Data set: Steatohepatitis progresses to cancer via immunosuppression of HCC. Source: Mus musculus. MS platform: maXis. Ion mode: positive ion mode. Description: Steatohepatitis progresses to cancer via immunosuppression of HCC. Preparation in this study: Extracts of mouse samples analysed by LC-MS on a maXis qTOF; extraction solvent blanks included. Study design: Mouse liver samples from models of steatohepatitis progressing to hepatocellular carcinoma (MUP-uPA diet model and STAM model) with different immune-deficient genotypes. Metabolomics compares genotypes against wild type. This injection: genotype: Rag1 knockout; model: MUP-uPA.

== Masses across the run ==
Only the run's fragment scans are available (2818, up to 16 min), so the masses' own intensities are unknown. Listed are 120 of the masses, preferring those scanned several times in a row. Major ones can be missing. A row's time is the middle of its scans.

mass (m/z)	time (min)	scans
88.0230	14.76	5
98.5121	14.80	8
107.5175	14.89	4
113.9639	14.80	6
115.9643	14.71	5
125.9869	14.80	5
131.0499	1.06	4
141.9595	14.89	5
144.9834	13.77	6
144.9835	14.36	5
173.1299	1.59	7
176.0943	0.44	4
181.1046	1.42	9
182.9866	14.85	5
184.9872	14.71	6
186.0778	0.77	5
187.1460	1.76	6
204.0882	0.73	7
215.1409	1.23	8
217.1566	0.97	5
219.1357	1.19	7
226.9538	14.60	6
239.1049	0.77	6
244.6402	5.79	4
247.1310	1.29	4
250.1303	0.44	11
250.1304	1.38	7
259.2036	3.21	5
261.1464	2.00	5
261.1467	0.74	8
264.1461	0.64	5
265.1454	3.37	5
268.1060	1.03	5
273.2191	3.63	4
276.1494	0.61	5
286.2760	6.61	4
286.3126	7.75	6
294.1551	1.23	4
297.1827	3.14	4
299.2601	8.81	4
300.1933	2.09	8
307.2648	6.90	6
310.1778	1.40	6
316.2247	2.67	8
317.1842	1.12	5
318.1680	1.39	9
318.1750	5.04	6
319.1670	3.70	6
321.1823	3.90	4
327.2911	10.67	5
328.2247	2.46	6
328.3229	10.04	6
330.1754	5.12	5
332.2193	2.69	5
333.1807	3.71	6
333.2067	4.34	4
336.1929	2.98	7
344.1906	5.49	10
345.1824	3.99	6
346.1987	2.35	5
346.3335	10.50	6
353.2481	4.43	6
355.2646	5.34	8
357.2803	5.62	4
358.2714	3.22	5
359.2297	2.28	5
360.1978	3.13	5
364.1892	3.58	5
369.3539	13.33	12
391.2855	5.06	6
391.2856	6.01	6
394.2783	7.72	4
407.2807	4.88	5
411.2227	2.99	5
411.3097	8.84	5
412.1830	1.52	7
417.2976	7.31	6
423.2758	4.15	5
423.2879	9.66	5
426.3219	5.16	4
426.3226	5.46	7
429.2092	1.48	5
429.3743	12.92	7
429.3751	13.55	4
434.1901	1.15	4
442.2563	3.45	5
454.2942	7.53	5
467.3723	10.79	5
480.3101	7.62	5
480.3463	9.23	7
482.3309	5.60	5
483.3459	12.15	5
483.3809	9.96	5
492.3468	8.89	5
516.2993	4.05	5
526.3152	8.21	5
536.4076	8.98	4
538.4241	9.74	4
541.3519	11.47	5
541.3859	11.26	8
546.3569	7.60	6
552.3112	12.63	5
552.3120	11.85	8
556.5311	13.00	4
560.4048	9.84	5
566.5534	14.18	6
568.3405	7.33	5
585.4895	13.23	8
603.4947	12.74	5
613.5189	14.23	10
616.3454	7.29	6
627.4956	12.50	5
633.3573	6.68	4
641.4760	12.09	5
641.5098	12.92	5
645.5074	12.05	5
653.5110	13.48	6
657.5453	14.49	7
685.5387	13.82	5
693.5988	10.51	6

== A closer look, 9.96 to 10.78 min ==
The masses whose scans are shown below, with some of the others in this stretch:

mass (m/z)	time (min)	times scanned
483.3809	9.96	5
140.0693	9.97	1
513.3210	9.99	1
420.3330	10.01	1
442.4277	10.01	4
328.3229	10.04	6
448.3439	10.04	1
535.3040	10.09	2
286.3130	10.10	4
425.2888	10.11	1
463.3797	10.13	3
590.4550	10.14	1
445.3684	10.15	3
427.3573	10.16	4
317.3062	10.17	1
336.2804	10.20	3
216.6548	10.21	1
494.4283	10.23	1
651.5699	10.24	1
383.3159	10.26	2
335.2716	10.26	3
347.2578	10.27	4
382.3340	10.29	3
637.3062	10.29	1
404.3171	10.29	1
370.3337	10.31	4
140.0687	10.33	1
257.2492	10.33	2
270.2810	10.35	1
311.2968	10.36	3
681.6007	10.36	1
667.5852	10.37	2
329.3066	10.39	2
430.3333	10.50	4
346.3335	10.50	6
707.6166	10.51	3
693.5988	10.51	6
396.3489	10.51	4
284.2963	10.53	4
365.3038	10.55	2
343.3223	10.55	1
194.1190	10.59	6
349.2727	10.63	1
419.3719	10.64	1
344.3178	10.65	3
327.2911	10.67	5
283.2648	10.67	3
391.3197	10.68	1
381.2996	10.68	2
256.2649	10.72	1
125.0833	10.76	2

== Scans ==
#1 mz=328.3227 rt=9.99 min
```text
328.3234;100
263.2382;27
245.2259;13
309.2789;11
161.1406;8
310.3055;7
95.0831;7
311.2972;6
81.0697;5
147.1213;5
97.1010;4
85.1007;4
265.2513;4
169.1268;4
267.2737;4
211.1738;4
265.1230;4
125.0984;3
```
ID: The ion is C20H42NO2+. This scan alone may not settle the call.

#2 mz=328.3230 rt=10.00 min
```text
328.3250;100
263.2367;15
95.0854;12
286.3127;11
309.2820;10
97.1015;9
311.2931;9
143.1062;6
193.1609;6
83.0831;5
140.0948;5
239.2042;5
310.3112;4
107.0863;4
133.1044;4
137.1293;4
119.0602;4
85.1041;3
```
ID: The ion is C20H42NO2+.

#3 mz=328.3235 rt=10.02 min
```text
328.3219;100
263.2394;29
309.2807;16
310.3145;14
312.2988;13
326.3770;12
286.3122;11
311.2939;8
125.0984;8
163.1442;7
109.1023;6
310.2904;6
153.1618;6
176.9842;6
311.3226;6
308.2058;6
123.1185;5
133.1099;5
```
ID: Best ion formula, uncertain: C20H42NO2+.

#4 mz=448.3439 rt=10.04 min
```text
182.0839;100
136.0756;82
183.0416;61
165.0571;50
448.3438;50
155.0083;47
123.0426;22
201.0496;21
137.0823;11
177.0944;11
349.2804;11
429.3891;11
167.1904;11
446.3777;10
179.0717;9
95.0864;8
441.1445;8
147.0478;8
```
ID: The ion is C27H46NO4+. Estimated probability 0.99.
Assigned peaks:
- 95.0864 C7H11+
- 136.0756 C8H10NO+
- 137.0823 C5H13O4+
- 165.0571 C9H9O3+
- 179.0717 C10H11O3+
- 182.0839 C9H12NO3+
- 448.3438 C27H46NO4+ precursor

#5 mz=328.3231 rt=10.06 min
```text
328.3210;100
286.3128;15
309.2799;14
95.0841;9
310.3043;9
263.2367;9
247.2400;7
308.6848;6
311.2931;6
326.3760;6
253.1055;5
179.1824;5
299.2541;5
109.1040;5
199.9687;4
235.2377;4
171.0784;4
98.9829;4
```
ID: Best ion formula, uncertain: C20H42NO2+.

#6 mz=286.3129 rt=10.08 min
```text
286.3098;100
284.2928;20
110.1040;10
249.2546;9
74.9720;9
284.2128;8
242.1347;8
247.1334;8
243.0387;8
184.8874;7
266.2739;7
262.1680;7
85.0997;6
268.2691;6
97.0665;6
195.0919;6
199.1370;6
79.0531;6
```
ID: Best ion formula, uncertain: C18H40NO+. This scan alone may not settle the call.

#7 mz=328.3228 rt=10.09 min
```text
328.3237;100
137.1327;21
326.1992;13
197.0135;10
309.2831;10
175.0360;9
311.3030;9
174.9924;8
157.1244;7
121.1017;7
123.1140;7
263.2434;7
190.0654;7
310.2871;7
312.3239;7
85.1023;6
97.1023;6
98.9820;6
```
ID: Best ion formula, uncertain: C20H42NO2+.

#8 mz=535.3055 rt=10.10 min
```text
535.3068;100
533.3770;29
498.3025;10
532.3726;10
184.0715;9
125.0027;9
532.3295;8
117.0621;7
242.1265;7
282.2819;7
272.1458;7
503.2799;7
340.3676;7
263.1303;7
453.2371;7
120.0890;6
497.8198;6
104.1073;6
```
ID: Neutral losses: CH4O to 503.2799. Fragments with one fitting formula: 104.1073 C5H14NO+. Possible markers: 104.1073 (choline). Formula: undetermined. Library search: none.

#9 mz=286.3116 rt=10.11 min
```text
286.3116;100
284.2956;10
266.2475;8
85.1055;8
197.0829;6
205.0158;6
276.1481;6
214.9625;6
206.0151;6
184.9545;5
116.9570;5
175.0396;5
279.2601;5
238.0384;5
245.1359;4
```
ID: Best ion formula, uncertain: C18H40NO+. This scan alone may not settle the call.

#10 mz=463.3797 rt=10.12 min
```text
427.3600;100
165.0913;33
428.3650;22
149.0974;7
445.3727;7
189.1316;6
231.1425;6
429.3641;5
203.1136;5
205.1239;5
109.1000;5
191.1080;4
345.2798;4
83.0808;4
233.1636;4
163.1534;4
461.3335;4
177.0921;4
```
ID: Tentatively Cc1c(C)c2c(c(C)c1O)CCC(C)(CCCC(C)CCCC(C)(O)CCCC(C)(C)O)O2 or a related isomer (C29H50O4, [M+H]+). Estimated probability 0.51.
Structure candidates for C29H50O4 [M+H]+, most likely first:
- 0.37 Cc1c(C)c2c(c(C)c1O)CCC(C)(CCCC(C)CCCC(C)(O)CCCC(C)(C)O)O2
- 0.10 CC1=C(C)C(=O)C(CCC(C)(O)CCCC(C)CCCC(C)CCCC(C)(C)O)=C(C)C1=O
- 0.09 Cc1c(C)c2c(c(C)c1O)CCC(C)(CCCC(C)CC(O)CC(C)CCCC(C)(C)O)O2
- 0.04 Cc1c(C)c2c(c(C)c1O)CC(O)C(C)(CCCC(C)CCCC(C)CCCC(C)CO)O2 (in silico)
- 0.40 something else
Assigned peaks:
- 109.1000 C8H13+
- 149.0974 C10H13O+
- 165.0913 C10H13O2+
- 191.1080 C12H15O2+
- 205.1239 C13H17O2+
- 345.2798 C23H37O2+ (C6H14O2 lost)
- 427.3600 C29H47O2+ (2 H2O lost)
- 445.3727 C29H49O3+ (H2O lost)

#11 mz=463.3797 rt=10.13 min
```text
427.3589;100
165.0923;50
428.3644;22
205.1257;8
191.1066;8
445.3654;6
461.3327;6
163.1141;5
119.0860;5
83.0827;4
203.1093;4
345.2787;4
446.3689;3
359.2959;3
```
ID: Tentatively Cc1c(C)c2c(c(C)c1O)CCC(C)(CCCC(C)CCCC(C)(O)CCCC(C)(C)O)O2 or a related isomer (C29H50O4, [M+H]+). Estimated probability 0.51.
Structure candidates for C29H50O4 [M+H]+, most likely first:
- 0.37 Cc1c(C)c2c(c(C)c1O)CCC(C)(CCCC(C)CCCC(C)(O)CCCC(C)(C)O)O2
- 0.10 CC1=C(C)C(=O)C(CCC(C)(O)CCCC(C)CCCC(C)CCCC(C)(C)O)=C(C)C1=O
- 0.09 Cc1c(C)c2c(c(C)c1O)CCC(C)(CCCC(C)CC(O)CC(C)CCCC(C)(C)O)O2
- 0.04 Cc1c(C)c2c(c(C)c1O)CC(O)C(C)(CCCC(C)CCCC(C)CCCC(C)CO)O2 (in silico)
- 0.40 something else
Assigned peaks:
- 119.0860 C9H11+
- 163.1141 C11H15O+
- 165.0923 C10H13O2+
- 191.1066 C12H15O2+
- 427.3589 C29H47O2+ (2 H2O lost)
- 445.3654 C29H49O3+ (H2O lost)

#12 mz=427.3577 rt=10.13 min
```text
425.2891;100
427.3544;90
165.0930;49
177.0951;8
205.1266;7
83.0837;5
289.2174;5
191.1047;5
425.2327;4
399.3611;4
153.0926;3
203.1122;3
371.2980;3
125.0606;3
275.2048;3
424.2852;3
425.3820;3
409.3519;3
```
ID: Appears at about the same time as scan 10, and together they fit one molecule, C29H50O4, as [M+H]+ there and [M+H-2H2O]+ here. The ion is then C29H47O2+.

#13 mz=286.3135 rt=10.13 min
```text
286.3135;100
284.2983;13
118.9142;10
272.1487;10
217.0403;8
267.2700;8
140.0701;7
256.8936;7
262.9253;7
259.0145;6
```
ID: Best ion formula, uncertain: C18H40NO+. This scan alone may not settle the call.

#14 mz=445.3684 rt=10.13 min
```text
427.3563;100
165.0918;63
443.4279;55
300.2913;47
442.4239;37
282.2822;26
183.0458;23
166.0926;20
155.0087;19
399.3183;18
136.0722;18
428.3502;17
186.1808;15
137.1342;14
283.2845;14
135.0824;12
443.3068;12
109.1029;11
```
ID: Best ion formula, uncertain: C29H49O3+. Much of the strong signal is not assigned to this ion.

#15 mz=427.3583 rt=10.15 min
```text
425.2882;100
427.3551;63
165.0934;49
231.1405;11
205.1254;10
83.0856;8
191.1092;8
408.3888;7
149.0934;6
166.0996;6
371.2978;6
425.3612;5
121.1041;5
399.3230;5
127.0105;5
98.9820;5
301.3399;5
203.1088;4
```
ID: Elutes with scan 10, and together they fit one molecule, C29H50O4, as [M+H]+ there and [M+H-2H2O]+ here. So this ion is probably C29H47O2+.

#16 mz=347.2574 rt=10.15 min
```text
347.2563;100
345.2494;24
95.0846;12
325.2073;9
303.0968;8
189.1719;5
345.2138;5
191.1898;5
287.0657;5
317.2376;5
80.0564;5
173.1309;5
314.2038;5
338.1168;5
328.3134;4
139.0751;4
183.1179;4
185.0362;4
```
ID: Best ion formula, uncertain: C20H36NaO3+. This scan alone may not settle the call.

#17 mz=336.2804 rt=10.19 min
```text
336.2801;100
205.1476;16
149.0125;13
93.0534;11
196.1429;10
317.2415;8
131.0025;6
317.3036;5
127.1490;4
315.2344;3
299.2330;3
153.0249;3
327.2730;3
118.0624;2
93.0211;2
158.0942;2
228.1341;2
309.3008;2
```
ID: Fragments with one fitting formula: 127.1490 C9H19+, 93.0534 C3H9O3+. Formula: undetermined. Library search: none.

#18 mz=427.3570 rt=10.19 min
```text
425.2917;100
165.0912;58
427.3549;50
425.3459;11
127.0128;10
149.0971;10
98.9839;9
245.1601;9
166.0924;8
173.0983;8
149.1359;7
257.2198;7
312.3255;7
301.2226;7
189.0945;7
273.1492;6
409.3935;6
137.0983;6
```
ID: Appears at about the same time as scan 10, and together they fit one molecule, C29H50O4, as [M+H]+ there and [M+H-2H2O]+ here. That would make the ion C29H47O2+.

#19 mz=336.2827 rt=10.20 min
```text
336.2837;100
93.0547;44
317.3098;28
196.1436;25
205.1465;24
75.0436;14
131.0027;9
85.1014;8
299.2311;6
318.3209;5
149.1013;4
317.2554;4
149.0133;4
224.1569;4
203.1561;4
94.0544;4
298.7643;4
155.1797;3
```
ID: Fragments with one fitting formula: 155.1797 C11H23+, 93.0547 C3H9O3+, 85.1014 C6H13+, 75.0436 C3H7O2+. Formula: undetermined. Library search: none.

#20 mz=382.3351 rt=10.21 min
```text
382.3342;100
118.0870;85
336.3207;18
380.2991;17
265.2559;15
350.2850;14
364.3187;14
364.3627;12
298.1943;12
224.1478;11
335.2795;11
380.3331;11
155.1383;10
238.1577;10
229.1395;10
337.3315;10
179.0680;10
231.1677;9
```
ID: Best ion formula, uncertain: C23H44NO3+.

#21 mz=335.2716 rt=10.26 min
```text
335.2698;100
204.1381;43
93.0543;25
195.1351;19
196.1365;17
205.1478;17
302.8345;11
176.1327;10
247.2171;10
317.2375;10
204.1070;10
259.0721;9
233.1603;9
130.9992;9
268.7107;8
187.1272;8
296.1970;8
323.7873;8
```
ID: Fragments with one fitting formula: 93.0543 C3H9O3+. Formula: undetermined. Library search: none.

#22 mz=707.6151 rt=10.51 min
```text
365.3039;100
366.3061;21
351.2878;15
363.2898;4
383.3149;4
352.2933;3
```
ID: The ion is C42H84NaO6+. Estimated probability 0.98.

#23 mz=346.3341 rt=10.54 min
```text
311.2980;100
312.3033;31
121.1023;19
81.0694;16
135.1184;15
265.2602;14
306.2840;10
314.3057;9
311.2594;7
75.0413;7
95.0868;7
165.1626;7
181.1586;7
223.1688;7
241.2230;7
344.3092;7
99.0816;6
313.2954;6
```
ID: Best ion formula, uncertain: C20H44NO3+. This ion alone may not settle the call. Estimated probability 0.82.
Assigned peaks:
- 81.0694 C6H9+
- 95.0868 C7H11+
- 99.0816 C6H11O+
- 121.1023 C9H13+
- 135.1184 C10H15+
- 181.1586 C12H21O+
- 311.2980 C20H39O2+ (H2O + NH3 lost)

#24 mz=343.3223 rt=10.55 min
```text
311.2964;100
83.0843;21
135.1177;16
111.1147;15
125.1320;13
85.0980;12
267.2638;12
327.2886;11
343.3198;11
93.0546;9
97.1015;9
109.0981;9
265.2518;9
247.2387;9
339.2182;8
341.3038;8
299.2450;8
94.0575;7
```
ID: Best ion formula, uncertain: C21H43O3+. Estimated probability 0.84.
Assigned peaks:
- 83.0843 C6H11+
- 93.0546 C3H9O3+
- 97.1015 C7H13+
- 125.1320 C9H17+
- 135.1177 C10H15+
- 265.2518 C18H33O+
- 311.2964 C20H39O2+ (CH4O lost)
- 327.2886 C20H39O3+ (CH4 lost)
- 343.3198 C21H43O3+ precursor

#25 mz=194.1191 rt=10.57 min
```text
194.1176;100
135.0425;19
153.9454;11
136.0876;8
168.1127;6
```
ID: The ion is C11H16NO2+. This scan alone may not settle the call.

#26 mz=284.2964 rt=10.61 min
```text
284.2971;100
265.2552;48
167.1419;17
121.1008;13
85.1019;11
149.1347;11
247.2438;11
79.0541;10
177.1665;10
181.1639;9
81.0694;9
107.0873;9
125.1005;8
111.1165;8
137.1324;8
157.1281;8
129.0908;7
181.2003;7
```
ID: Best ion formula, uncertain: C18H38NO+. This scan alone may not settle the call.

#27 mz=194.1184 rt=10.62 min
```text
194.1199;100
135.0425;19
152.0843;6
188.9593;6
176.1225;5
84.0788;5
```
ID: Best ion formula, uncertain: C11H16NO2+.

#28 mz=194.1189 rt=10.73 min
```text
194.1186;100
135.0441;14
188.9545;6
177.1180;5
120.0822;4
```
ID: Ion C11H16NO2+, likely [M+H]+ of C11H15NO2; structure open. Estimated probability 0.84.
Structure candidates for C11H15NO2 [M+H]+, most likely first:
- 0.06 CNC(C)Cc1cccc(C(=O)O)c1 (in silico)
- 0.04 1,3-Benzodioxolylbutanamine, CCC(N)Cc1ccc2c(c1)OCO2
- 0.03 N-(1,3-benzodioxol-5-ylmethyl)propan-2-amine, CC(C)NCc1ccc2c(c1)OCO2
- 0.87 something else
Assigned peaks:
- 120.0822 C8H10N+ (C3H6O2 lost)
- 135.0441 C8H7O2+ (C3H9N lost)
- 194.1186 C11H16NO2+ precursor

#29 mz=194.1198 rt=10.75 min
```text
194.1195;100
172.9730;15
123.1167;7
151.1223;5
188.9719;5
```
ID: Best ion formula, uncertain: C11H16NO2+. This scan alone may not settle the call.

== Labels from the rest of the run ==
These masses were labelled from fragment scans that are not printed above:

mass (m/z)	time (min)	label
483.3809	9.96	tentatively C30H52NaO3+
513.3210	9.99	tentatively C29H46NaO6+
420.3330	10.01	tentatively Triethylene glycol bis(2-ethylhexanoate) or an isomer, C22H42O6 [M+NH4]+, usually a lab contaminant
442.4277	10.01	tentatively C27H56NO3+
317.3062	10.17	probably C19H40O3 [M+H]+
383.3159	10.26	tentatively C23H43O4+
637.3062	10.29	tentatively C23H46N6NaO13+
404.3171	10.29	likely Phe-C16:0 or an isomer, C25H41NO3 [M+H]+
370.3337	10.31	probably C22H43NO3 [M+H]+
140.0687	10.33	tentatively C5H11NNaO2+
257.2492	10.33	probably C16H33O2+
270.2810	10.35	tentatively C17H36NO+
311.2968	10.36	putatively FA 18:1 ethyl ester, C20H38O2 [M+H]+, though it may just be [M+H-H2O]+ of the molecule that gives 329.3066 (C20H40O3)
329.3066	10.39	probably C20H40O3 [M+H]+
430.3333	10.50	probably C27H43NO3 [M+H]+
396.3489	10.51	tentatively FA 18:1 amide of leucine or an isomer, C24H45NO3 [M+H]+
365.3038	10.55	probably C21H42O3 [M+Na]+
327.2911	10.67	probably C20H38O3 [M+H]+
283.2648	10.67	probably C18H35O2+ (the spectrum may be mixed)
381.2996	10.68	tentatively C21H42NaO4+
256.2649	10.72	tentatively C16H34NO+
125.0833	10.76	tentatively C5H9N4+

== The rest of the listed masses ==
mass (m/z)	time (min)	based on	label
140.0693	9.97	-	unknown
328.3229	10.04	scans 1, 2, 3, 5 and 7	probably C20H42NO2+
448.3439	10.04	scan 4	C27H46NO4+
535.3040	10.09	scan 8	unknown
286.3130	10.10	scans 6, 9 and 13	tentatively C18H40NO+
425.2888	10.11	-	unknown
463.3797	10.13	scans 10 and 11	tentatively Cc1c(C)c2c(c(C)c1O)CCC(C)(CCCC(C)CCCC(C)(O)CCCC(C)(C)O)O2 or an isomer, C29H50O4 [M+H]+
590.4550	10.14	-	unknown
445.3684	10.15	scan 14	tentatively C29H49O3+ (the spectrum may be mixed)
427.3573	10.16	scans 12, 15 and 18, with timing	probably [M+H-2H2O]+ of the molecule that gives 463.3797 (C29H50O4)
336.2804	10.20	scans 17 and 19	unknown
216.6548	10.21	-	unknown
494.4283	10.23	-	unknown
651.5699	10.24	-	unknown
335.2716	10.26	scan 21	unknown
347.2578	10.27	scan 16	tentatively C20H36NaO3+
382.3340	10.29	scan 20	tentatively C23H44NO3+
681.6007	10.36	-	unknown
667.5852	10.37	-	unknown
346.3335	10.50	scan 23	tentatively C20H44NO3+
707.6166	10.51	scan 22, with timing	probably [2M+Na]+ of the molecule that gives 365.3038 (C21H42O3)
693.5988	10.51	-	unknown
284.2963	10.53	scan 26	tentatively C18H38NO+
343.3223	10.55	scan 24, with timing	probably [M+H]+ of the molecule that gives 365.3038 (C21H42O3)
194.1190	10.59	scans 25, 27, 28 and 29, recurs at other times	probably C11H15NO2 [M+H]+ (perhaps background, or a peak's tail)
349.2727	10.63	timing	probably [M+Na]+ of the molecule that gives 327.2911 (C20H38O3)
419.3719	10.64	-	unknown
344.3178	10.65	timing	probably [M+NH4]+ of the molecule that gives 327.2911 (C20H38O3)
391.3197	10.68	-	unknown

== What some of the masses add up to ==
- At 10.13 min, 2 masses probably come from one molecule, tentatively Cc1c(C)c2c(c(C)c1O)CCC(C)(CCCC(C)CCCC(C)(O)CCCC(C)(C)O)O2 or an isomer (C29H50O4): 463.3797 [M+H]+ and 427.3573 [M+H-2H2O]+.
- At 10.55 min, 3 masses probably come from one molecule, C21H42O3: 365.3038 [M+Na]+, 343.3223 [M+H]+ and 707.6166 [2M+Na]+.
- At 10.67 min, 3 masses probably come from one molecule, C20H38O3: 327.2911 [M+H]+, 349.2727 [M+Na]+ and 344.3178 [M+NH4]+.